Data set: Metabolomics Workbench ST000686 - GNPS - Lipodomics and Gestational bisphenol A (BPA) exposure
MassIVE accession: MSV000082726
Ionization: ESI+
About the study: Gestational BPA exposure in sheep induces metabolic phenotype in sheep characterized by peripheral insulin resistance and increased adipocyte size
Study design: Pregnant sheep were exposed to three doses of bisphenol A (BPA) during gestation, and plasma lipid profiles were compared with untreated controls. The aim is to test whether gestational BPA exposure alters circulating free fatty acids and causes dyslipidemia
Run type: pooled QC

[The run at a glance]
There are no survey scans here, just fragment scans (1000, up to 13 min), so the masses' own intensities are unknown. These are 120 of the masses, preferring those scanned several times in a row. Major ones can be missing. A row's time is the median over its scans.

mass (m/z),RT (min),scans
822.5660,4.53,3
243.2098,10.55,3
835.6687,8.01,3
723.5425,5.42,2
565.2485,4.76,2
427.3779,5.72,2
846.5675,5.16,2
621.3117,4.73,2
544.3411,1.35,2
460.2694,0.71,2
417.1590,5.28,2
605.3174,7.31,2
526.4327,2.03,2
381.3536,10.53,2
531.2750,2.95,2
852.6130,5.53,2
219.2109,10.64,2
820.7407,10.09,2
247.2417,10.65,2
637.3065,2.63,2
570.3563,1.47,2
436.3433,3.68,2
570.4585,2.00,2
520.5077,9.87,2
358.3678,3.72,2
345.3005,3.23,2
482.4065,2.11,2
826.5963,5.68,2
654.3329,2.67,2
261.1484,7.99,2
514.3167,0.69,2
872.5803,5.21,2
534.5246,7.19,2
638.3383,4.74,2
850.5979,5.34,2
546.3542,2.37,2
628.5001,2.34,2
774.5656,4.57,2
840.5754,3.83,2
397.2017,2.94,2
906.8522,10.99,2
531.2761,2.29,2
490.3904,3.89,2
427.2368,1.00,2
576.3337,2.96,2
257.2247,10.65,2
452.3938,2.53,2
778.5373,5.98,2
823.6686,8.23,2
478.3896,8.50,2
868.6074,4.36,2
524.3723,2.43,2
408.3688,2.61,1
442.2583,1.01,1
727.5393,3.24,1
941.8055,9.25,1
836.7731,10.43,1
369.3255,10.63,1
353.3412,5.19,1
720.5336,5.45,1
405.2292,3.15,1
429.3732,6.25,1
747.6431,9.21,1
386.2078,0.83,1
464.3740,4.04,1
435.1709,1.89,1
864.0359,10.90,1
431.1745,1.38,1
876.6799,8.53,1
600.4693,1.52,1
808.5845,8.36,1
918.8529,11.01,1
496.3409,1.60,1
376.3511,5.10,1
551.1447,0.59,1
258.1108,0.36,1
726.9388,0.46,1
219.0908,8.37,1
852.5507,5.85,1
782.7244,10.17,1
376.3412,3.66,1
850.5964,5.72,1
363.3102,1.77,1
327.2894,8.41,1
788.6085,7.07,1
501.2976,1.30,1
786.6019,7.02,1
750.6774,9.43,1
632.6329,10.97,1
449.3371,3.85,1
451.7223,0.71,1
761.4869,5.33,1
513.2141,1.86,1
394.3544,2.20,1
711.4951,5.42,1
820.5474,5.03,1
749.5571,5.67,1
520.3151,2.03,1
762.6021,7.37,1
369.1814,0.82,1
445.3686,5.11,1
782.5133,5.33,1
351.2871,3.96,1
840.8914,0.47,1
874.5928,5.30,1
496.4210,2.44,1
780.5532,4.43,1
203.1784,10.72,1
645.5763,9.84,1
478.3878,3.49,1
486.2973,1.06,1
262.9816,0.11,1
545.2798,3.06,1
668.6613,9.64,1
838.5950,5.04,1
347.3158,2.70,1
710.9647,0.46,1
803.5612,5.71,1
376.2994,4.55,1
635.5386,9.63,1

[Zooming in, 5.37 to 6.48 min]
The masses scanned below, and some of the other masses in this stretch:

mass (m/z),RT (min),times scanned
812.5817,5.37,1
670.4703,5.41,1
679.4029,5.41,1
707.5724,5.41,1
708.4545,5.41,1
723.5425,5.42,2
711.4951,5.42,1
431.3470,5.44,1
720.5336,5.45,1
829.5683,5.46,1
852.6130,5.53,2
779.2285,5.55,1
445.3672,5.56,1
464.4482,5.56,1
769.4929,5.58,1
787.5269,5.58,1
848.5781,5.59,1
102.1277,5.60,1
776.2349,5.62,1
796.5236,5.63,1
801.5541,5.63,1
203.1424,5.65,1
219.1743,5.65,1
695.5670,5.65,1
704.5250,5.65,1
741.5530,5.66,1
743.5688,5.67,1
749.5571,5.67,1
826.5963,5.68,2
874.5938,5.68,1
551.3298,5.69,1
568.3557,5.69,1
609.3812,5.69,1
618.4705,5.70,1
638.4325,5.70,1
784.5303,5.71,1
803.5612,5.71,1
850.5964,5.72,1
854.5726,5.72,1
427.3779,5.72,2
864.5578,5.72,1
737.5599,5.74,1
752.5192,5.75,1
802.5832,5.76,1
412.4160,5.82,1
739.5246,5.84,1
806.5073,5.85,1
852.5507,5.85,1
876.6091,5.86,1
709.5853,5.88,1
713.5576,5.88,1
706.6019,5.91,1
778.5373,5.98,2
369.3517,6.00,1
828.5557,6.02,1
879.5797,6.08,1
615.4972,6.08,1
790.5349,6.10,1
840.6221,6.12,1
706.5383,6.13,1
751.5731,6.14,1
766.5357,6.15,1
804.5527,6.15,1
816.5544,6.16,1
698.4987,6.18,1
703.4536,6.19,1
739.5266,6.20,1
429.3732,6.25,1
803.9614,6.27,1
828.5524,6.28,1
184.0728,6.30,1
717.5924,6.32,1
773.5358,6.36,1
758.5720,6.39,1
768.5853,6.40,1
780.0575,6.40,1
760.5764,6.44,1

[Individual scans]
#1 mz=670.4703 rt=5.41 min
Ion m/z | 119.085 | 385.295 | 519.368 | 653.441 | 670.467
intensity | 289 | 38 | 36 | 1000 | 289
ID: C40H64NO7+; most likely C40H60O7 as [M+NH4]+. No structure assigned. Confidence 0.78.
Peak assignments:
- 119.085 C9H11+
- 653.441 C40H61O7+
- 670.467 precursor

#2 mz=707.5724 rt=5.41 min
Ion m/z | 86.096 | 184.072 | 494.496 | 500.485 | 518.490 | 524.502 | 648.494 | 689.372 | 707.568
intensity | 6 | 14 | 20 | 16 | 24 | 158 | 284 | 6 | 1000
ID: Precursor loses C3H9N to 648.494. Ranked ion formulas (unconfirmed): C45H75N2O4+, score 0.16; C38H80N2O7P+, score 0.10. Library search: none.

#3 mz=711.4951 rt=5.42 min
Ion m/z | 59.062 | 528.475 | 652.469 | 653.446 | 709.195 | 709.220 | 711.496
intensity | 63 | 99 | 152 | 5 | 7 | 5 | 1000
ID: Tentative composition C42H67N2O7+. This ion alone may not settle the call. Confidence 0.83.
Peak assignments:
- 528.475 C35H62NO2+
- 711.496 precursor

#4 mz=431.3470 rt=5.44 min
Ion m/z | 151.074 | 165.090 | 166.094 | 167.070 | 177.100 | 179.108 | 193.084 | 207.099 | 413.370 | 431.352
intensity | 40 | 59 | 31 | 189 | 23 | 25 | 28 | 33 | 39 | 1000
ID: Ranked ion formulas (unconfirmed): C23H47N2O5+, score 0.36. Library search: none.

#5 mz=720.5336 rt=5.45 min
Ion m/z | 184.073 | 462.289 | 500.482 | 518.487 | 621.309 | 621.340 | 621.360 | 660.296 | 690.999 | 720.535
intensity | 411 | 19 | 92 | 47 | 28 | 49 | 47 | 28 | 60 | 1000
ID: Ranked ion formulas (unconfirmed): C42H75NO6P+, score 0.13. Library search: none.

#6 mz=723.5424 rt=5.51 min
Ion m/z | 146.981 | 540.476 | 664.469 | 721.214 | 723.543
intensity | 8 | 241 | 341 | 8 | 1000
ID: A weak lead: SM 34:2;O2, C39H77N2O6P, [M+Na]+. Confidence 0.55.
Peak assignments:
- 664.469 C36H68NNaO6P+
- 723.543 precursor

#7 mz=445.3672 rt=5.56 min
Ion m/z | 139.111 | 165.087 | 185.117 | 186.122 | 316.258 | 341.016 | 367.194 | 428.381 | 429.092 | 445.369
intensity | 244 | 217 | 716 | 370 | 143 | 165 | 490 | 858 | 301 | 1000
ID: Tentative composition C29H49O3+. This spectrum alone may not be enough to confirm it.

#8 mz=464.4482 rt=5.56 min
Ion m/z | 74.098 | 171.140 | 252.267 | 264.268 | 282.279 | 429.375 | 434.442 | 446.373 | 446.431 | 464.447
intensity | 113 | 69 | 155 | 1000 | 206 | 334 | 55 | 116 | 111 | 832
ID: Fragments are those of a ceramide. Mass fits Cer 18:1;O2/12:0, C30H59NO3, as [M+H-H2O]+.
Peak assignments:
- 252.267 C17H34N+
- 264.268 C18H34N+
- 282.279 C18H36NO+
- 446.431 C30H56NO+
- 464.447 precursor

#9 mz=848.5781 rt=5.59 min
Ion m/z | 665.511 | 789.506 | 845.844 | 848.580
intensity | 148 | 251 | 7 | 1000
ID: Probably PC 38:4;O, C46H84NO9P, as [M+Na]+. Confidence 0.88.
Peak assignments:
- 789.506 C43H75NaO9P+
- 848.580 precursor

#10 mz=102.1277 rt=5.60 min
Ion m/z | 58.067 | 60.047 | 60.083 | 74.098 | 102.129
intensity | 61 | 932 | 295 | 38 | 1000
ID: Tentative composition C6H16N+.

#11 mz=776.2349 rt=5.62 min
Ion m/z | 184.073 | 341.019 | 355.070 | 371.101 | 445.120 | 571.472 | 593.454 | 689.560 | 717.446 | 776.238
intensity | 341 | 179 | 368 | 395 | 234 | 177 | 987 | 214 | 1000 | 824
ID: Reads as siloxane background ion. This scan alone may not settle the call. Confidence 0.93.

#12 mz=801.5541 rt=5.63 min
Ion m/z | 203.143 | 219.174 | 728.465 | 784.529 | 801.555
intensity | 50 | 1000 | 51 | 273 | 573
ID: Tentatively Irganox 3114, CC(C)(C)c1cc(Cn2c(=O)n(Cc3cc(C(C)(C)C)c(O)c(C(C)(C)C)c3)c(=O)n(Cc3cc(C(C)(C)C)c(O)c(C(C)(C)C)c3)c2=O)cc(C(C)(C)C)c1O (C48H69N3O6, [M+NH4]+). Confidence 0.66.
Structure candidates for C48H69N3O6 [M+NH4]+, most likely first:
- 0.66 Irganox 3114, CC(C)(C)c1cc(Cn2c(=O)n(Cc3cc(C(C)(C)C)c(O)c(C(C)(C)C)c3)c(=O)n(Cc3cc(C(C)(C)C)c(O)c(C(C)(C)C)c3)c2=O)cc(C(C)(C)C)c1O
- 0.34 other
Peak assignments:
- 203.143 C14H19O+
- 219.174 C15H23O+
- 728.465 C44H62N3O6+
- 784.529 C48H70N3O6+
- 801.555 precursor

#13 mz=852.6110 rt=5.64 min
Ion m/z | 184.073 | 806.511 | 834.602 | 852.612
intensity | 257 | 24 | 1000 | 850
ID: A weak lead: PC 40:5;O, C48H86NO9P, [M+H]+. This scan alone may not settle the call. Confidence 0.67.
Peak assignments:
- 184.073 C5H15NO4P+
- 834.602 C48H85NO8P+
- 852.612 precursor

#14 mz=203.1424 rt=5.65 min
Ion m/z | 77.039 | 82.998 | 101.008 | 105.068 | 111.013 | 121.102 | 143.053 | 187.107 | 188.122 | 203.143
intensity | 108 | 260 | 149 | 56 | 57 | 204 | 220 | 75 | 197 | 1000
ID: Ion formula C14H19O+; adduct and structure open. Possibly formed in the source.

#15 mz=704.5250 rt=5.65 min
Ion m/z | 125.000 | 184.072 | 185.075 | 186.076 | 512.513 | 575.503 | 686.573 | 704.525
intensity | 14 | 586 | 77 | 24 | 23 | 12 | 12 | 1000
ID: Level 3: PC 30:1 | C38H74NO8P | [M+H]+.
Peak assignments:
- 184.072 C5H15NO4P+
- 704.525 precursor

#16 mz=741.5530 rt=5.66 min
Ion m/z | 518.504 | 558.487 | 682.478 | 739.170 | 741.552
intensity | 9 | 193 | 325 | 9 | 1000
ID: C39H79N2NaO7P+; most likely C39H79N2O7P as [M+Na]+. No structure assigned. Confidence 0.96. Likely class: Sphingolipids.
Peak assignments:
- 682.478 C36H70NNaO7P+
- 741.552 precursor

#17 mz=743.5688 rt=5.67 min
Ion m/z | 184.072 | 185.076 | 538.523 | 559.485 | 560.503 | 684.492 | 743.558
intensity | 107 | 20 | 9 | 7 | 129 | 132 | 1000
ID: Precursor loses C3H9N to 684.492. Ranked ion formulas (unconfirmed): C41H80N2O7P+, score 0.10. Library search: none.

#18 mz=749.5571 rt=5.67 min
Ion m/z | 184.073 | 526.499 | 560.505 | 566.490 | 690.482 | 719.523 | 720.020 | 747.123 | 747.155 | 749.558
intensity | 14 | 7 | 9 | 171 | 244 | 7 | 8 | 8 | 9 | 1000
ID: C41H79N2NaO6P+; most likely C41H79N2O6P as [M+Na]+. No structure assigned. Confidence 0.98. Likely class: Sphingolipids.
Peak assignments:
- 690.482 C38H70NNaO6P+
- 749.558 precursor

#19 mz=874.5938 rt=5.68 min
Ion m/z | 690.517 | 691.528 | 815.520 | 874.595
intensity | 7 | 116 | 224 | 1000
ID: A weak lead: PC 40:5;O, C48H86NO9P, [M+Na]+. Confidence 0.68.
Peak assignments:
- 815.520 C45H77NaO9P+
- 874.595 precursor

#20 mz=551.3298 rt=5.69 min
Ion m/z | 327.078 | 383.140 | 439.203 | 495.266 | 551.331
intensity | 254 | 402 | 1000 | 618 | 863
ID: Tentatively bis(2,4-ditert-butylphenyl) phenyl phosphate, CC(C)(C)c1ccc(OP(=O)(Oc2ccccc2)Oc2ccc(C(C)(C)C)cc2C(C)(C)C)c(C(C)(C)C)c1 (C34H47O4P, [M+H]+). Confidence 0.55.
Structure candidates for C34H47O4P [M+H]+, most likely first:
- 0.55 bis(2,4-ditert-butylphenyl) phenyl phosphate, CC(C)(C)c1ccc(OP(=O)(Oc2ccccc2)Oc2ccc(C(C)(C)C)cc2C(C)(C)C)c(C(C)(C)C)c1
- 0.45 other
Peak assignments:
- 327.078 C18H16O4P+
- 383.140 C22H24O4P+
- 439.203 C26H32O4P+
- 495.266 C30H40O4P+
- 551.331 precursor

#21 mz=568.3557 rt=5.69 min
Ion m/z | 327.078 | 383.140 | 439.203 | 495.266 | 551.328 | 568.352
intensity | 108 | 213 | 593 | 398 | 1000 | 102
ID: Appears at about the same time as scan 20, and the two masses fit one molecule, C34H47O4P, as [M+H]+ there and [M+NH4]+ here. That would make the ion C34H51NO4P+.
Structure candidates for C34H47O4P [M+NH4]+, most likely first:
- 0.22 bis(2,4-ditert-butylphenyl) phenyl phosphate, CC(C)(C)c1ccc(OP(=O)(Oc2ccccc2)Oc2ccc(C(C)(C)C)cc2C(C)(C)C)c(C(C)(C)C)c1
- 0.12 CC(C)(C)c1ccc(OP(=O)(Oc2ccc(C(C)(C)C)cc2)Oc2ccc(C(C)(C)C)cc2C(C)(C)C)cc1 (in silico)
- 0.66 other
Peak assignments:
- 327.078 C18H16O4P+
- 383.140 C22H24O4P+
- 439.203 C26H32O4P+
- 495.266 C30H40O4P+
- 551.328 C34H48O4P+
- 568.352 precursor

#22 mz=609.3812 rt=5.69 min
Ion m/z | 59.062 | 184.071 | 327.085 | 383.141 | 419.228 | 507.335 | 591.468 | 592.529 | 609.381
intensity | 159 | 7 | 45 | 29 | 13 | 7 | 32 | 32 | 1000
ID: Tentative composition C36H54N2O4P+. This ion alone may not settle the call.

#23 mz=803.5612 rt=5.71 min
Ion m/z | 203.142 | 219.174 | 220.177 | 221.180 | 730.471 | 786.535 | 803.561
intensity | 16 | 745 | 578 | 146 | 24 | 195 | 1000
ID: Tentative composition C48H73N4O6+. The selected precursor is its M+2 isotope peak. Confidence 0.67.

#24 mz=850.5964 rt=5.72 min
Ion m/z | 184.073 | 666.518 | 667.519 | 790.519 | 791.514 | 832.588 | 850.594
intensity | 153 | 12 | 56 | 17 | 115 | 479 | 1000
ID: Probably PC 40:6;O, C48H84NO9P, as [M+H]+. Confidence 0.84.
Peak assignments:
- 184.073 C5H15NO4P+
- 791.514 C45H76O9P+
- 832.588 C48H83NO8P+
- 850.594 precursor

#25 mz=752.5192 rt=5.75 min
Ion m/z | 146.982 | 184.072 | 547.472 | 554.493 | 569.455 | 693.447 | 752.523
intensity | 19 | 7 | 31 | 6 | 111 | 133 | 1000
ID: C40H76NNaO8P+; most likely C40H76NO8P as [M+Na]+. No structure assigned. Confidence 0.98. Likely class: Glycerophospholipids.
Peak assignments:
- 146.982 C2H5NaO4P+
- 693.447 C37H67NaO8P+
- 752.523 precursor

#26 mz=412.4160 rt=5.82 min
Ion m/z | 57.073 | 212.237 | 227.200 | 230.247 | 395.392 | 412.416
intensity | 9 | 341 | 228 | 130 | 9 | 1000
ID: C26H54NO2+; most likely C26H53NO2 as [M+H]+. No structure assigned. Confidence 1.00. Likely class: Fatty Acyls.
Structure candidates for C26H53NO2 [M+H]+, most likely first:
- 0.14 CCCCCCCCCCCCNCCOC(=O)CCCCCCCCCCC (in silico)
- 0.86 other
Peak assignments:
- 212.237 C14H30N+
- 227.200 C14H27O2+
- 230.247 C14H32NO+
- 412.416 precursor

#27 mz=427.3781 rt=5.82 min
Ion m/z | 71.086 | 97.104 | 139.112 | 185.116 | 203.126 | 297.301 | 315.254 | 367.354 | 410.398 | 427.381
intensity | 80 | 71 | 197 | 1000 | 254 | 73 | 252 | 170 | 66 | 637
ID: C26H51O4+; most likely C26H50O4 as [M+H]+. No structure assigned. Confidence 0.97. Likely class: Fatty Acyls.
Peak assignments:
- 71.086 C5H11+
- 139.112 C9H15O+
- 185.116 C10H17O3+
- 203.126 C10H19O4+
- 315.254 C18H35O4+
- 367.354 C24H47O2+
- 427.381 precursor

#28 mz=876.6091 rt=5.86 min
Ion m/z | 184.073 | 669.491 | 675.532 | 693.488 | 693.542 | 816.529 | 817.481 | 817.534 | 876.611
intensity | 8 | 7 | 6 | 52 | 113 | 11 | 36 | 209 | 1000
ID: C48H88NNaO9P+; most likely C48H88NO9P as [M+Na]+. No structure assigned. Confidence 0.93. Likely class: Glycerophospholipids.
Peak assignments:
- 817.534 C45H79NaO9P+
- 876.611 precursor

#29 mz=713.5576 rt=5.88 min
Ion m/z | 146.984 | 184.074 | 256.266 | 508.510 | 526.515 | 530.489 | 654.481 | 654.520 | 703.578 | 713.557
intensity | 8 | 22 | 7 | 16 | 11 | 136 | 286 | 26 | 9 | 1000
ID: C38H79N2NaO6P+; most likely C38H79N2O6P as [M+Na]+. No structure assigned. Confidence 0.94. Likely class: Sphingolipids.
Peak assignments:
- 508.510 C33H66NO2+
- 654.481 C35H70NNaO6P+
- 713.557 precursor

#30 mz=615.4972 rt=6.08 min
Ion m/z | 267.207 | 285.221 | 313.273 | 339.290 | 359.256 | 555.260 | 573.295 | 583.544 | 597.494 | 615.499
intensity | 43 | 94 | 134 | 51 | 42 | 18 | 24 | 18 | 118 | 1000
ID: Tentative composition C39H67O5+.
Peak assignments:
- 285.221 C20H29O+
- 313.273 C19H37O3+
- 339.290 C21H39O3+
- 359.256 C23H35O3+
- 615.499 precursor

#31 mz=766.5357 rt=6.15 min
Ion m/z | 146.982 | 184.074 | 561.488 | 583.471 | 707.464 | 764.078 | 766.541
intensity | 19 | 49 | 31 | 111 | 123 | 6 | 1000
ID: C41H78NNaO8P+; most likely C41H78NO8P as [M+Na]+. No structure assigned. Confidence 0.97. Likely class: Glycerophospholipids.
Peak assignments:
- 146.982 C2H5NaO4P+
- 707.464 C38H69NaO8P+
- 766.541 precursor

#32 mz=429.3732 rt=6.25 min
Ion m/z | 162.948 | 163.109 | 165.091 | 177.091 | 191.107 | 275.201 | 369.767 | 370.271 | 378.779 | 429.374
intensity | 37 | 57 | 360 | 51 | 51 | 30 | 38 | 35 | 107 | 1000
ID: Ion formula C29H49O2+; adduct and structure open. Confidence 0.97.
Peak assignments:
- 165.091 C10H13O2+
- 177.091 C11H13O2+
- 191.107 C12H15O2+
- 275.201 C18H27O2+
- 429.374 precursor

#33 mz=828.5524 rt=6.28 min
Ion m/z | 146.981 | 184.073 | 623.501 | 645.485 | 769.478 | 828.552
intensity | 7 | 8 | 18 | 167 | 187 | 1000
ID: C46H80NNaO8P+; most likely C46H80NO8P as [M+Na]+. No structure assigned. Confidence 0.92. Likely class: Glycerophospholipids.
Peak assignments:
- 146.981 C2H5NaO4P+
- 769.478 C43H71NaO8P+
- 828.552 precursor

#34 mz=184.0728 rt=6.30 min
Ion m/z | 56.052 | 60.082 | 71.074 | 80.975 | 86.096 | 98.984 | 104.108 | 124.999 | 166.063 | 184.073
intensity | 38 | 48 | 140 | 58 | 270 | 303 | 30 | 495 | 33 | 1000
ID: Ion formula C5H15NO4P+; adduct and structure open. Possibly formed in the source. Confidence 1.00.
Peak assignments:
- 60.082 C3H10N+
- 80.975 H2O3P+
- 86.096 C5H12N+
- 98.984 H4O4P+
- 104.108 C5H14NO+
- 124.999 C2H6O4P+
- 166.063 C5H13NO3P+
- 184.073 precursor

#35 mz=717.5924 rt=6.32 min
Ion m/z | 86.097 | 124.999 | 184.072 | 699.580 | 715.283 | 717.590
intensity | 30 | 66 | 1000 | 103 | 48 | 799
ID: Fragments are those of a sphingomyelin. Mass fits SM 35:1;O2, C40H81N2O6P, as [M+H]+.
Peak assignments:
- 184.072 C5H15NO4P+
- 699.580 C40H80N2O5P+
- 717.590 precursor

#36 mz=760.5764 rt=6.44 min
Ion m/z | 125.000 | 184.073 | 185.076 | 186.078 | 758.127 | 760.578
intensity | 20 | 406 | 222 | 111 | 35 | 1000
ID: Probably PC 34:2, C42H80NO8P, as [M+H]+. The selected precursor is its M+2 isotope peak. Confidence 0.88.

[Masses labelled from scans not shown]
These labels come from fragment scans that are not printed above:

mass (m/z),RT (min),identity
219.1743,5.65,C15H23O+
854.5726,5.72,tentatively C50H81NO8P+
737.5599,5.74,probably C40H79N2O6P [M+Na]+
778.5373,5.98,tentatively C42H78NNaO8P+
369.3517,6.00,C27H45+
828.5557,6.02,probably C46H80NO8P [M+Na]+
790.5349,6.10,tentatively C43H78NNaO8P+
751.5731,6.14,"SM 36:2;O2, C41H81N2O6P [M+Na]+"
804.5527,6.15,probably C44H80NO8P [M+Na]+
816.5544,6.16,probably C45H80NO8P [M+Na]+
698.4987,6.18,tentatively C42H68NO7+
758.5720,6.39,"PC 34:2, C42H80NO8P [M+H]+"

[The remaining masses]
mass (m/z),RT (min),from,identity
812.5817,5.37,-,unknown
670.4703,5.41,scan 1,probably C40H60O7 [M+NH4]+
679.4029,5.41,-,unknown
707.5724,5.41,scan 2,unknown
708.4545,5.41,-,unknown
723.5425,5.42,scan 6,"tentatively SM 34:2;O2, C39H77N2O6P [M+Na]+"
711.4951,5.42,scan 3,tentatively C42H67N2O7+
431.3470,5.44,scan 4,unknown
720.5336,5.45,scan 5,unknown
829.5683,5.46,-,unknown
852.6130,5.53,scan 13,"tentatively PC 40:5;O, C48H86NO9P [M+H]+"
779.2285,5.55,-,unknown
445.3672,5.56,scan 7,tentatively C29H49O3+
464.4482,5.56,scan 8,"Cer 18:1;O2/12:0, C30H59NO3 [M+H-H2O]+"
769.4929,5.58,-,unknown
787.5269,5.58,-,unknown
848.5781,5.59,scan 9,"likely PC 38:4;O, C46H84NO9P [M+Na]+"
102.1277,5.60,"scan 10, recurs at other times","tentatively C6H16N+ (perhaps background, or a peak's tail)"
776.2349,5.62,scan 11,probably a siloxane background ion
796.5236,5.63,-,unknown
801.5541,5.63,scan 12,"tentatively Irganox 3114, C48H69N3O6 [M+NH4]+, usually a lab contaminant"
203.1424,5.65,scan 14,probably C14H19O+
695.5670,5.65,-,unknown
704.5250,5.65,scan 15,"PC 30:1, C38H74NO8P [M+H]+"
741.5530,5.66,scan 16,probably C39H79N2O7P [M+Na]+
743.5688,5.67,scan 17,unknown
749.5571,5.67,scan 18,probably C41H79N2O6P [M+Na]+
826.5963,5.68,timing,probably [M+H]+ of the molecule that gives 848.5781 (likely PC 38:4;O)
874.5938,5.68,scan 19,"tentatively PC 40:5;O, C48H86NO9P [M+Na]+"
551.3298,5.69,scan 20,"tentatively bis(2,4-ditert-butylphenyl) phenyl phosphate, C34H47O4P [M+H]+, usually a lab contaminant"
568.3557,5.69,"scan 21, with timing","probably [M+NH4]+ of the molecule that gives 551.3298 (tentatively bis(2,4-ditert-butylphenyl) phenyl phosphate), usually a lab contaminant"
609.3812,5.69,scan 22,tentatively C36H54N2O4P+
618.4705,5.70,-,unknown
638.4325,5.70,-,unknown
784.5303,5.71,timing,"probably [M+H]+ of the molecule that gives 801.5541 (tentatively Irganox 3114), usually a lab contaminant"
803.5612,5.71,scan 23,perhaps an isotope peak of C48H73N4O6+
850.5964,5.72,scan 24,"likely PC 40:6;O, C48H84NO9P [M+H]+"
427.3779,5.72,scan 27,probably C26H50O4 [M+H]+
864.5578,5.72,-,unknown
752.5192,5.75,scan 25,probably C40H76NO8P [M+Na]+
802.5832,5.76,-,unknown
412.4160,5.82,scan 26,probably C26H53NO2 [M+H]+
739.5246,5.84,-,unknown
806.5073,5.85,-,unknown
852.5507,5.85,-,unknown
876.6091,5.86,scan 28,probably C48H88NO9P [M+Na]+
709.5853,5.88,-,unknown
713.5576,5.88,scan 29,probably C38H79N2O6P [M+Na]+
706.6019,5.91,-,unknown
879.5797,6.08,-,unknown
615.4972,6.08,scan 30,tentatively C39H67O5+
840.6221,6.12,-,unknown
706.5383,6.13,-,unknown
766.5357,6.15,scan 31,probably C41H78NO8P [M+Na]+
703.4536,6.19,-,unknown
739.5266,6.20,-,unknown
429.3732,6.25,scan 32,C29H49O2+
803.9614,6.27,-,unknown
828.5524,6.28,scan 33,probably C46H80NO8P [M+Na]+
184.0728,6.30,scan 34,C5H15NO4P+
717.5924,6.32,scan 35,"SM 35:1;O2, C40H81N2O6P [M+H]+"
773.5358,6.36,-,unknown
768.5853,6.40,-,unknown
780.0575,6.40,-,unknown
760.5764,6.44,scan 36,perhaps an isotope peak of C42H81NO8P+

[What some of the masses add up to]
- At 5.59 min, 2 masses probably come from one molecule, likely PC 38:4;O (C46H84NO9P): 848.5781 [M+Na]+ and 826.5963 [M+H]+.
- At 5.63 min, 2 masses probably come from one molecule, tentatively Irganox 3114 (C48H69N3O6), usually a lab contaminant: 801.5541 [M+NH4]+ and 784.5303 [M+H]+.
- At 5.69 min, 2 masses probably come from one molecule, tentatively bis(2,4-ditert-butylphenyl) phenyl phosphate (C34H47O4P), usually a lab contaminant: 551.3298 [M+H]+ and 568.3557 [M+NH4]+.